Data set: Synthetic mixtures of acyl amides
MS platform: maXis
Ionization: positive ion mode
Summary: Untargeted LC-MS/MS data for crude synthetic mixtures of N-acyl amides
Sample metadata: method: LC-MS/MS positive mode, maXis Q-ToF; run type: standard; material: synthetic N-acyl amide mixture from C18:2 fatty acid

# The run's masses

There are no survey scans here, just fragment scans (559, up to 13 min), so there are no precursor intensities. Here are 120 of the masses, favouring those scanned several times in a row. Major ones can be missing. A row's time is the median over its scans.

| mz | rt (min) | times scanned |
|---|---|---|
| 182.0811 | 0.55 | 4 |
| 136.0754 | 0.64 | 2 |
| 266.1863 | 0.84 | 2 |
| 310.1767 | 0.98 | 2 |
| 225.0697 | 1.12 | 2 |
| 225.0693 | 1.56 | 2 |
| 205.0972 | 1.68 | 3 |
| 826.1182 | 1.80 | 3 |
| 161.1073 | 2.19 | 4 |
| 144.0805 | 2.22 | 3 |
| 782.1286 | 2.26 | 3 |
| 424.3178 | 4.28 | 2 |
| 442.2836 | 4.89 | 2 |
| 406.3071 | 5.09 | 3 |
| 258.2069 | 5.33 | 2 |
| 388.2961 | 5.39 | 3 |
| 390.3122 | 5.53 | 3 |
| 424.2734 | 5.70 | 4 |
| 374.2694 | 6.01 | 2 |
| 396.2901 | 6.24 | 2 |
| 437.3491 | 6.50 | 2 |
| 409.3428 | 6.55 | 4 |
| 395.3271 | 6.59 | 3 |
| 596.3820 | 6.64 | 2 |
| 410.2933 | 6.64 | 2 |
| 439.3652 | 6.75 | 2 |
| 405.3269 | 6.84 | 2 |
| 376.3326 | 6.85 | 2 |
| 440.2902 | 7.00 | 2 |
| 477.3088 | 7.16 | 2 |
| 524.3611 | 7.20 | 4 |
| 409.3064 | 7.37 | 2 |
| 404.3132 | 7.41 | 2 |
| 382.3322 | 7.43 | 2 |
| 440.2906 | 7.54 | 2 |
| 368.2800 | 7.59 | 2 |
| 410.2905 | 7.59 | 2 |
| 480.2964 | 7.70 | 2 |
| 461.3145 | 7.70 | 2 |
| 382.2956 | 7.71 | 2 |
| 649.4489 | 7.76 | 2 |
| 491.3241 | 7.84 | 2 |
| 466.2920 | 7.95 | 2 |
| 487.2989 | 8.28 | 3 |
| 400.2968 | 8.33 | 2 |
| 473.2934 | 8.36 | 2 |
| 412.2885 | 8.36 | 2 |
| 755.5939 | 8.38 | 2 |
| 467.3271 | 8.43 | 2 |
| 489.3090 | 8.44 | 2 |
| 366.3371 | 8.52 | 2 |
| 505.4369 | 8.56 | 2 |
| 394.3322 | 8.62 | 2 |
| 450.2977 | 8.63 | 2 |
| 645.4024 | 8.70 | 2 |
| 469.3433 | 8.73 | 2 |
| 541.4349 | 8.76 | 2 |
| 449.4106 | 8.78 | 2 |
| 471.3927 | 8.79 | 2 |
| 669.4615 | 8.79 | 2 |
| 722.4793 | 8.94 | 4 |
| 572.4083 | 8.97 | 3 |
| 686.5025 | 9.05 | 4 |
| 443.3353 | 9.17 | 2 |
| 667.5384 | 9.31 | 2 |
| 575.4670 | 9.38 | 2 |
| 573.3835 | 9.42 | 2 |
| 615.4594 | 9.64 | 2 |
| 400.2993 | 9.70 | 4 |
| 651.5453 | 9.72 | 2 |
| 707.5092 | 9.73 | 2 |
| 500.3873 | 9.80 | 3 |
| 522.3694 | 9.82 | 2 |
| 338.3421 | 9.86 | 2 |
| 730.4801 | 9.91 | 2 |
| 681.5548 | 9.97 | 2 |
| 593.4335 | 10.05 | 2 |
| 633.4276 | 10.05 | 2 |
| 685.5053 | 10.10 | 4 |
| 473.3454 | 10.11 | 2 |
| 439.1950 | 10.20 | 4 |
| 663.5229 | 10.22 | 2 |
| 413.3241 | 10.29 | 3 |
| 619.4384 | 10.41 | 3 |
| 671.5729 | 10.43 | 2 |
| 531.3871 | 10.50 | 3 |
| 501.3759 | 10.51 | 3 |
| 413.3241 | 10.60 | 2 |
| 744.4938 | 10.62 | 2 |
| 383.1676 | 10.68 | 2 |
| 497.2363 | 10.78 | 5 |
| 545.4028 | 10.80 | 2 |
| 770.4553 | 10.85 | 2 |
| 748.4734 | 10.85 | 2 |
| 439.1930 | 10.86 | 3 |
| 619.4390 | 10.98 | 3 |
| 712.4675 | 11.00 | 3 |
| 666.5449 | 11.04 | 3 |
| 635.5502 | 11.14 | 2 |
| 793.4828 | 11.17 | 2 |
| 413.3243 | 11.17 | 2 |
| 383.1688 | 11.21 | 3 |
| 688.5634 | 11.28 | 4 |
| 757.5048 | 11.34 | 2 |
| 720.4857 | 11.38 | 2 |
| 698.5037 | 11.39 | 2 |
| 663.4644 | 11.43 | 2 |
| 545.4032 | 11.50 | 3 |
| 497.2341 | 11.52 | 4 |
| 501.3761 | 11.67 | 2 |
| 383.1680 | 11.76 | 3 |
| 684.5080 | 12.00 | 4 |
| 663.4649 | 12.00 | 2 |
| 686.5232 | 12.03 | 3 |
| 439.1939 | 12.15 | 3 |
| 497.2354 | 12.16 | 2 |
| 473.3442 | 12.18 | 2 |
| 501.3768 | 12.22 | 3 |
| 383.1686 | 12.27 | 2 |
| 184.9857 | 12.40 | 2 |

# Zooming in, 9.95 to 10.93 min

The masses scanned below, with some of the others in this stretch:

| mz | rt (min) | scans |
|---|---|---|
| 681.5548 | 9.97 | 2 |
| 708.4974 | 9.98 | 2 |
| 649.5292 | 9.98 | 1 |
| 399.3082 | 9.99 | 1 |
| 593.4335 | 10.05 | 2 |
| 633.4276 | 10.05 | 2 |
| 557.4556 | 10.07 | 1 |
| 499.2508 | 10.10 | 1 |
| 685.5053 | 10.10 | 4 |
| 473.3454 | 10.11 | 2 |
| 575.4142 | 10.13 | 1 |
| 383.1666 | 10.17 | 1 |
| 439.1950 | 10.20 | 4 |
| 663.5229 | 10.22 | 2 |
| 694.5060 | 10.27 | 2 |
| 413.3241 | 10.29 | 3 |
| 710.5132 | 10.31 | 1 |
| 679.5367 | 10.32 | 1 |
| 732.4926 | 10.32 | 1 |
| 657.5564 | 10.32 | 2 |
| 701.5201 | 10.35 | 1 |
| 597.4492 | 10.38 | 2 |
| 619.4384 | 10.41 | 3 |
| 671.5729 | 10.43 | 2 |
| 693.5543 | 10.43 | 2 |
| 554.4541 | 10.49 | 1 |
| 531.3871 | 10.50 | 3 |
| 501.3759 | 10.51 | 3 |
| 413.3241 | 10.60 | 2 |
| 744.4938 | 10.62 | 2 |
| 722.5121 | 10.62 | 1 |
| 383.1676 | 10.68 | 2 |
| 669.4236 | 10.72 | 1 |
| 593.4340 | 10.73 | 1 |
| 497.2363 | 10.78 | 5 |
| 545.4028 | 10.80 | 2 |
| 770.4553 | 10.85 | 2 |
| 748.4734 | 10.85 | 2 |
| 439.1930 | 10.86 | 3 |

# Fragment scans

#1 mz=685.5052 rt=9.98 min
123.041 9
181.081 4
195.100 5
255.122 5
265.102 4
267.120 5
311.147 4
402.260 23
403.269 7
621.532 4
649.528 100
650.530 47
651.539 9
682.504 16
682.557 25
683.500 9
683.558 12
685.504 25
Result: Likely inorganic or metal-containing ion. Confidence 0.80.

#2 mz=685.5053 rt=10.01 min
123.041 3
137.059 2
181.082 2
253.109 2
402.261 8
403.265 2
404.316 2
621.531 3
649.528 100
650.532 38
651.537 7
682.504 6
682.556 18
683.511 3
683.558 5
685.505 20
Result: Likely inorganic or metal-containing ion. Confidence 0.80.

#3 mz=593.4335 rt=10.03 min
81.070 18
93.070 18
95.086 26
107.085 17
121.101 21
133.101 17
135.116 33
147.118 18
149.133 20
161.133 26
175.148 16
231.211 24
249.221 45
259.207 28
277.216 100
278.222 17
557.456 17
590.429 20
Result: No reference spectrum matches. No confident formula. Losses from the precursor: HCl to 557.456. By mass alone: 149.133 C11H17+, 135.116 C10H15+, 133.101 C10H13+, 121.101 C9H13+, 107.085 C8H11+, 95.086 C7H11+, 93.070 C7H9+, 81.070 C6H9+.

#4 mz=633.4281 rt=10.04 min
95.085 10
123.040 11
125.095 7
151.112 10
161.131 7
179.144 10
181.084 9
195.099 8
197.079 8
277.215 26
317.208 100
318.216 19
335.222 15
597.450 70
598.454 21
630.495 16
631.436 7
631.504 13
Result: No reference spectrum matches. No confident formula. Losses from the precursor: HCl to 597.450. By mass alone: 151.112 C10H15O+, 95.085 C7H11+.

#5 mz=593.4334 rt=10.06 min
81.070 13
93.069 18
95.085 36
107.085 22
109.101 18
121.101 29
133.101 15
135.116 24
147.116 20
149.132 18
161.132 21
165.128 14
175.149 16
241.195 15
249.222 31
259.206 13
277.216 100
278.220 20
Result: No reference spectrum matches. No confident formula. By mass alone: 165.128 C11H17O+, 161.132 C12H17+, 149.132 C11H17+, 147.116 C11H15+, 135.116 C10H15+, 133.101 C10H13+, 121.101 C9H13+, 109.101 C8H13+, 107.085 C8H11+, 95.085 C7H11+, 93.069 C7H9+, 81.070 C6H9+.

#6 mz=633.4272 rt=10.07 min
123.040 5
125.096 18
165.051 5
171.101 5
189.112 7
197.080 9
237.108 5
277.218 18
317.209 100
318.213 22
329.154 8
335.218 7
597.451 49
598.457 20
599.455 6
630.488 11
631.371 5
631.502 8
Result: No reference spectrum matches. No confident formula. Losses from the precursor: HCl to 597.451. By mass alone: 125.096 C8H13O+.

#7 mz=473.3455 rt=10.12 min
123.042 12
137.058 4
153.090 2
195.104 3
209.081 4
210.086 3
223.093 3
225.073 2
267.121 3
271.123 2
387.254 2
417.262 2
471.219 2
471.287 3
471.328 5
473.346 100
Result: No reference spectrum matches. Ranked ion formulas (unconfirmed): C24H50NaO7+, score 0.21.

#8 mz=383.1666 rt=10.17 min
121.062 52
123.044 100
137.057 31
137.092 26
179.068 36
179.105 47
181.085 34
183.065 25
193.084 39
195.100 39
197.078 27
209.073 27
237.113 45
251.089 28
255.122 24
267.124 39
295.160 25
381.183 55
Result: C17H28NaO8+; most likely C17H28O8 as [M+Na]+. No structure assigned. Confidence 0.84.
Annotated peaks:
255.122 C13H19O5+
251.089 C11H16NaO5+
237.113 C13H17O4+
197.078 C8H14NaO4+
183.065 C9H11O4+
179.105 C9H16NaO2+
179.068 C8H12NaO3+
137.057 C6H10NaO2+
123.044 C7H7O2+
121.062 C6H10NaO+

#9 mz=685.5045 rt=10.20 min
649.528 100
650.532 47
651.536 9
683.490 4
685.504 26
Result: Likely inorganic or metal-containing ion. Confidence 0.80.

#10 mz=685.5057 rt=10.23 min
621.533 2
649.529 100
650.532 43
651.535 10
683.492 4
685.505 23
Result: Likely inorganic or metal-containing ion. Confidence 0.80.

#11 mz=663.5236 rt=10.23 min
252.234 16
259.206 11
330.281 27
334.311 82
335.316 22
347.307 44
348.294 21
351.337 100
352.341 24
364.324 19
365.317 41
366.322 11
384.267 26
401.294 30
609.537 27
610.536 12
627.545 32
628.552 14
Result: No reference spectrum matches. No confident formula. Losses from the precursor: HCl to 627.545.

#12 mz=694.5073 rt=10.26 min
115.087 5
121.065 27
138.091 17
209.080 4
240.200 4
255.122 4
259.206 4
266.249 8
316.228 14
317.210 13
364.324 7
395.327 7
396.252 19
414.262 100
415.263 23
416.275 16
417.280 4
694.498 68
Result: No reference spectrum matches. No confident formula. By mass alone: 138.091 C8H12NO+, 121.065 C8H9O+.

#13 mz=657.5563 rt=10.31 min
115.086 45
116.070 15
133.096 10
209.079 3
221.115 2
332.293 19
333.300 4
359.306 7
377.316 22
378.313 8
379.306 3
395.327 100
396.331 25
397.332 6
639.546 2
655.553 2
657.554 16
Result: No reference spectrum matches. No confident formula. By mass alone: 116.070 C5H10NO2+, 115.086 C5H11N2O+.

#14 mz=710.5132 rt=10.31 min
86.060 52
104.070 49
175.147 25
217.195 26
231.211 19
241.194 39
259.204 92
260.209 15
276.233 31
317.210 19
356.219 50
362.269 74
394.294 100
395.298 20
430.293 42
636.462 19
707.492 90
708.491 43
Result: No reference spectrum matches. No confident formula. By mass alone: 104.070 C4H10NO2+, 86.060 C4H8NO+.

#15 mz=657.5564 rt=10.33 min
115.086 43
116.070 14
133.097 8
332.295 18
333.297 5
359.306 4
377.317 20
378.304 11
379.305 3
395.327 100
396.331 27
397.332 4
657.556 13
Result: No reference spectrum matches. No confident formula. By mass alone: 133.097 C5H13N2O2+, 116.070 C5H10NO2+, 115.086 C5H11N2O+.

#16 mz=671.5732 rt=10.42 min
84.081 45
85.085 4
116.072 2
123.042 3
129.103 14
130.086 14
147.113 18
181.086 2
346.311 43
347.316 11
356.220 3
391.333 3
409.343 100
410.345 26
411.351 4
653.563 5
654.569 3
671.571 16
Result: C42H75N2O4+; most likely C42H74N2O4 as [M+H]+. No structure assigned. Confidence 0.97. Class: Carboxylic acids and derivatives.
Annotated peaks:
671.571 C42H75N2O4+ (precursor)
653.563 C42H73N2O3+
409.343 C24H45N2O3+
346.311 C23H40NO+
147.113 C6H15N2O2+
130.086 C6H12NO2+
129.103 C6H13N2O+
84.081 C5H10N+
Ranked candidates for C42H74N2O4 [M+H]+:
0.47 2,6-bis[[(9Z,12Z)-octadeca-9,12-dienoyl]amino]hexanoic acid, CCCCCC=CCC=CCCCCCCCC(=O)NCCCCC(NC(=O)CCCCCCCC=CCC=CCCCCC)C(=O)O
0.23 CCCCCC=CCC=CCCCCCCCC(=O)N(C(=O)CCCCCCCC=CCC=CCCCCC)C(CCCCN)C(=O)O
0.30 something else

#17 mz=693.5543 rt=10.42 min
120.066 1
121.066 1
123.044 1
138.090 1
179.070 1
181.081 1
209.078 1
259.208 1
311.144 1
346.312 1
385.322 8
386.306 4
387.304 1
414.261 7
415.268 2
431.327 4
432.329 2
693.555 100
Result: Elutes with scan 16, and the two masses fit one molecule, C42H74N2O4, as [M+H]+ there and [M+Na]+ here. The ion is then C42H74N2NaO4+.
Annotated peaks:
693.555 C42H74N2NaO4+ (precursor)
415.268 C23H38NNaO4+•
414.261 C23H37NNaO4+
386.306 C25H40NO2+
385.322 C25H41N2O+
209.078 C9H14NaO4+
179.070 C10H11O3+
138.090 C8H12NO+
123.044 C7H7O2+
120.066 C4H10NO3+

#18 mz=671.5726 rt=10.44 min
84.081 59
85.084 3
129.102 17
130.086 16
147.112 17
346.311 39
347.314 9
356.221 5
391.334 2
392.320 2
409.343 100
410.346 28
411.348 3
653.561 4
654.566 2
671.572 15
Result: C42H75N2O4+; most likely C42H74N2O4 as [M+H]+. No structure assigned. Confidence 0.98. Class: Carboxylic acids and derivatives.
Annotated peaks:
671.572 C42H75N2O4+ (precursor)
653.561 C42H73N2O3+
409.343 C24H45N2O3+
356.221 C22H30NO3+
346.311 C23H40NO+
147.112 C6H15N2O2+
130.086 C6H12NO2+
129.102 C6H13N2O+
84.081 C5H10N+
Ranked candidates for C42H74N2O4 [M+H]+:
0.47 2,6-bis[[(9Z,12Z)-octadeca-9,12-dienoyl]amino]hexanoic acid, CCCCCC=CCC=CCCCCCCCC(=O)NCCCCC(NC(=O)CCCCCCCC=CCC=CCCCCC)C(=O)O
0.23 CCCCCC=CCC=CCCCCCCCC(=O)N(C(=O)CCCCCCCC=CCC=CCCCCC)C(CCCCN)C(=O)O
0.30 something else

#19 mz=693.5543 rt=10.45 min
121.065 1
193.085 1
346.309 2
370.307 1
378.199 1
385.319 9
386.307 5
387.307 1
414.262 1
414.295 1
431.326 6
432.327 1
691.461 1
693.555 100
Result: Comes out with scan 16, and the two masses fit one molecule, C42H74N2O4, as [M+H]+ there and [M+Na]+ here. So this ion is probably C42H74N2NaO4+.
Annotated peaks:
693.555 C42H74N2NaO4+ (precursor)
370.307 C23H41NNaO+
346.309 C23H40NO+
121.065 C8H9O+

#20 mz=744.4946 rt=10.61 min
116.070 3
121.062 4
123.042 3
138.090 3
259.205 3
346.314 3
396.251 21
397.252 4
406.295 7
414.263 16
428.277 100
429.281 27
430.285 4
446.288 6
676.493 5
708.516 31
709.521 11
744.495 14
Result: Best ion formula, uncertain: C41H72NNaO7P+. Another ion of the same compound would help confirm this. Confidence 0.74.
Annotated peaks:
744.495 C41H72NNaO7P+ (precursor)
406.295 C24H40NO4+

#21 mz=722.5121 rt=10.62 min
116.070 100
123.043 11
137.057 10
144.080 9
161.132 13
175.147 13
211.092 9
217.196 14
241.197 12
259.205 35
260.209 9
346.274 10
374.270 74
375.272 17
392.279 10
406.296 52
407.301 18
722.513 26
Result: Likely the lipid PE O-36:5;O (C41H74NO8P, [M+H-H2O]+). Confidence 0.76.
Annotated peaks:
722.513 C41H73NO7P+ (precursor)
406.296 C24H40NO4+
392.279 C23H38NO4+
346.274 C22H36NO2+
259.205 C18H27O+
217.196 C16H25+
175.147 C13H19+
161.132 C12H17+
144.080 C10H10N+
123.043 C7H7O2+
116.070 C5H10NO2+

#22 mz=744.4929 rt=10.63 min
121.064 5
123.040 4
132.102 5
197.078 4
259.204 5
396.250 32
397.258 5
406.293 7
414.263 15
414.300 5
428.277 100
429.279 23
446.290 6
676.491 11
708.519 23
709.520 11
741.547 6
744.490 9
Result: Best ion formula, uncertain: C41H72NNaO7P+. Another ion of the same compound would help confirm this. Confidence 0.72.
Annotated peaks:
744.490 C41H72NNaO7P+ (precursor)
414.300 C26H40NO3+
259.204 C18H27O+
132.102 C6H14NO2+

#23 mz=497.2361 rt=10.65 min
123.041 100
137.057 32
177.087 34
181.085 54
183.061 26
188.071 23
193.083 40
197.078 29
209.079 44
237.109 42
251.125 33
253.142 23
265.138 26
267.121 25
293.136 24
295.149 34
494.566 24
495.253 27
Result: C23H38NaO10+; most likely C23H38O10 as [M+Na]+. No structure assigned. This scan alone may not settle the call. Confidence 0.84.
Annotated peaks:
293.136 C14H22NaO5+
267.121 C14H19O5+
253.142 C14H21O4+
251.125 C12H20NaO4+
237.109 C11H18NaO4+
197.078 C8H14NaO4+
193.083 C9H14NaO3+
181.085 C10H13O3+
137.057 C6H10NaO2+
123.041 C5H8NaO2+

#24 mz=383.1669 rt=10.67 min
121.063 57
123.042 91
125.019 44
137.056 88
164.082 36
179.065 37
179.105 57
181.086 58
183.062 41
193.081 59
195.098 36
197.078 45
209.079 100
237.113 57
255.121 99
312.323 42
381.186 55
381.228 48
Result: C17H28NaO8+; most likely C17H28O8 as [M+Na]+. No structure assigned.

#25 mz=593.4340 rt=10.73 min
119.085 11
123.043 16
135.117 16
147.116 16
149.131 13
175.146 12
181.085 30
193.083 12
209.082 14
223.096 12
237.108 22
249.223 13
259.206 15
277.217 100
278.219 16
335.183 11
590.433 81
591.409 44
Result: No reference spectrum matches. No confident formula. By mass alone: 147.116 C11H15+, 135.117 C10H15+, 119.085 C9H11+.

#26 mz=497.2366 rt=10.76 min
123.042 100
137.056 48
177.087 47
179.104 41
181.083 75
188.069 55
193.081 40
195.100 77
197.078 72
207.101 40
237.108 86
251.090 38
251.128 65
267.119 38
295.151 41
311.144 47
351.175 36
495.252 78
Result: C23H38NaO10+; most likely C23H38O10 as [M+Na]+. No structure assigned. This scan alone may not settle the call. Confidence 0.87.
Annotated peaks:
295.151 C14H24NaO5+
267.119 C12H20NaO5+
251.128 C14H19O4+
251.090 C11H16NaO5+
207.101 C12H15O3+
197.078 C8H14NaO4+
181.083 C8H14NaO3+
179.104 C9H16NaO2+
123.042 C5H8NaO2+

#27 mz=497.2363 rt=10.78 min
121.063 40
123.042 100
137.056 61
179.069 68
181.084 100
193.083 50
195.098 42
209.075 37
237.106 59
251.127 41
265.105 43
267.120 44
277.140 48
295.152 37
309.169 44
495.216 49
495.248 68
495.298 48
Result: C23H38NaO10+; most likely C23H38O10 as [M+Na]+. No structure assigned. This scan alone may not settle the call. Confidence 0.87.
Annotated peaks:
309.169 C17H25O5+
295.152 C14H24NaO5+
277.140 C14H22NaO4+
267.120 C12H20NaO5+
265.105 C12H18NaO5+
251.127 C14H19O4+
195.098 C9H16NaO3+
193.083 C9H14NaO3+
181.084 C8H14NaO3+
179.069 C10H11O3+
123.042 C5H8NaO2+

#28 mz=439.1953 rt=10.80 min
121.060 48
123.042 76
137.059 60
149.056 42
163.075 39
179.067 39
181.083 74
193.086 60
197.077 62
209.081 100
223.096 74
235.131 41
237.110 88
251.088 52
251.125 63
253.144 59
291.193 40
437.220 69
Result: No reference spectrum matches. Ranked ion formulas (unconfirmed): C19H33N2NaO6P+, score 0.08.

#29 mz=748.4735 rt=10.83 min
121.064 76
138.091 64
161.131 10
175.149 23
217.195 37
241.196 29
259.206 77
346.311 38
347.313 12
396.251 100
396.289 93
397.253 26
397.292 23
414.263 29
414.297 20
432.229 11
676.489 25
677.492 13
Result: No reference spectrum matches. No confident formula. By mass alone: 138.091 C8H12NO+.

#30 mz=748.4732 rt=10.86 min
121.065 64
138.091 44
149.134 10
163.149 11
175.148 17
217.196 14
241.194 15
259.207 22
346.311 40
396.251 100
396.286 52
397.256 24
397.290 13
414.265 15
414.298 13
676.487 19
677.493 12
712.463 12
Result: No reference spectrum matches. No confident formula. By mass alone: 138.091 C8H12NO+, 121.065 C8H9O+.

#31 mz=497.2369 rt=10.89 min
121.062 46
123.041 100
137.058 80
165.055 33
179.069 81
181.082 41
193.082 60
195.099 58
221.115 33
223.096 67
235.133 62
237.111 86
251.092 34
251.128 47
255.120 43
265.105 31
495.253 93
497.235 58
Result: C23H38NaO10+; most likely C23H38O10 as [M+Na]+. No structure assigned. This scan alone may not settle the call. Confidence 0.83.
Annotated peaks:
497.235 C23H38NaO10+ (precursor)
265.105 C12H18NaO5+
255.120 C11H20NaO5+
251.128 C14H19O4+
251.092 C13H15O5+
237.111 C13H17O4+
235.133 C14H19O3+
223.096 C12H15O4+
221.115 C11H18NaO3+
195.099 C9H16NaO3+
193.082 C9H14NaO3+
179.069 C10H11O3+
165.055 C9H9O3+
137.058 C6H10NaO2+
123.041 C5H8NaO2+
121.062 C6H10NaO+

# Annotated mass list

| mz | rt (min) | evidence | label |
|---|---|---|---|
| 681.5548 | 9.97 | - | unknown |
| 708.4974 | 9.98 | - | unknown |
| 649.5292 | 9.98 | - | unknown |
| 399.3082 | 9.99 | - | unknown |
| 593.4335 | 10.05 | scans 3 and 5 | unknown |
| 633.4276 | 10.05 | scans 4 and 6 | unknown |
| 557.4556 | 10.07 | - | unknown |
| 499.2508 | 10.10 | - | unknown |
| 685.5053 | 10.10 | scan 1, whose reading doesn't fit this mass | unknown |
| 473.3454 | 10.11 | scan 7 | unknown |
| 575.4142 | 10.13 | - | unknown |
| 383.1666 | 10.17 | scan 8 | probably C17H28O8 [M+Na]+ |
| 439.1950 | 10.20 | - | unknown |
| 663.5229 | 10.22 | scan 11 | unknown |
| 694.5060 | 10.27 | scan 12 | unknown |
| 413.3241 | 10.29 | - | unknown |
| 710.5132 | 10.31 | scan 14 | unknown |
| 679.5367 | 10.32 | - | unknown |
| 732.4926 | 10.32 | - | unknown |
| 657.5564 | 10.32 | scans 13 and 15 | unknown |
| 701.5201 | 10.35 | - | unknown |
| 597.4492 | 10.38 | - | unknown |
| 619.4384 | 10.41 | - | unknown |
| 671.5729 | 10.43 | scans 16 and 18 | probably C42H74N2O4 [M+H]+ |
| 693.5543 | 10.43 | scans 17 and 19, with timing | probably [M+Na]+ of the molecule that gives 671.5729 (C42H74N2O4) |
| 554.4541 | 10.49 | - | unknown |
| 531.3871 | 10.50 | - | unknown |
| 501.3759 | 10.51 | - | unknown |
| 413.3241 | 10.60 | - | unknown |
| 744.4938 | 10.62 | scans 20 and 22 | tentatively C41H72NNaO7P+ |
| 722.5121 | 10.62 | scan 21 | likely PE O-36:5;O, C41H74NO8P [M+H-H2O]+ |
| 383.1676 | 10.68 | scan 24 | probably C17H28O8 [M+Na]+ |
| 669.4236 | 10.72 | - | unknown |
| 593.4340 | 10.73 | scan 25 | unknown |
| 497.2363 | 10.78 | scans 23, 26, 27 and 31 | probably C23H38O10 [M+Na]+ |
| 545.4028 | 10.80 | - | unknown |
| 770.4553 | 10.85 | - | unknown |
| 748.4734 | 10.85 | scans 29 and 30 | unknown |
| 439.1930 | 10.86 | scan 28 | unknown |

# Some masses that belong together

- At 10.43 min, 2 masses probably come from one molecule, C42H74N2O4: 671.5729 [M+H]+ and 693.5543 [M+Na]+.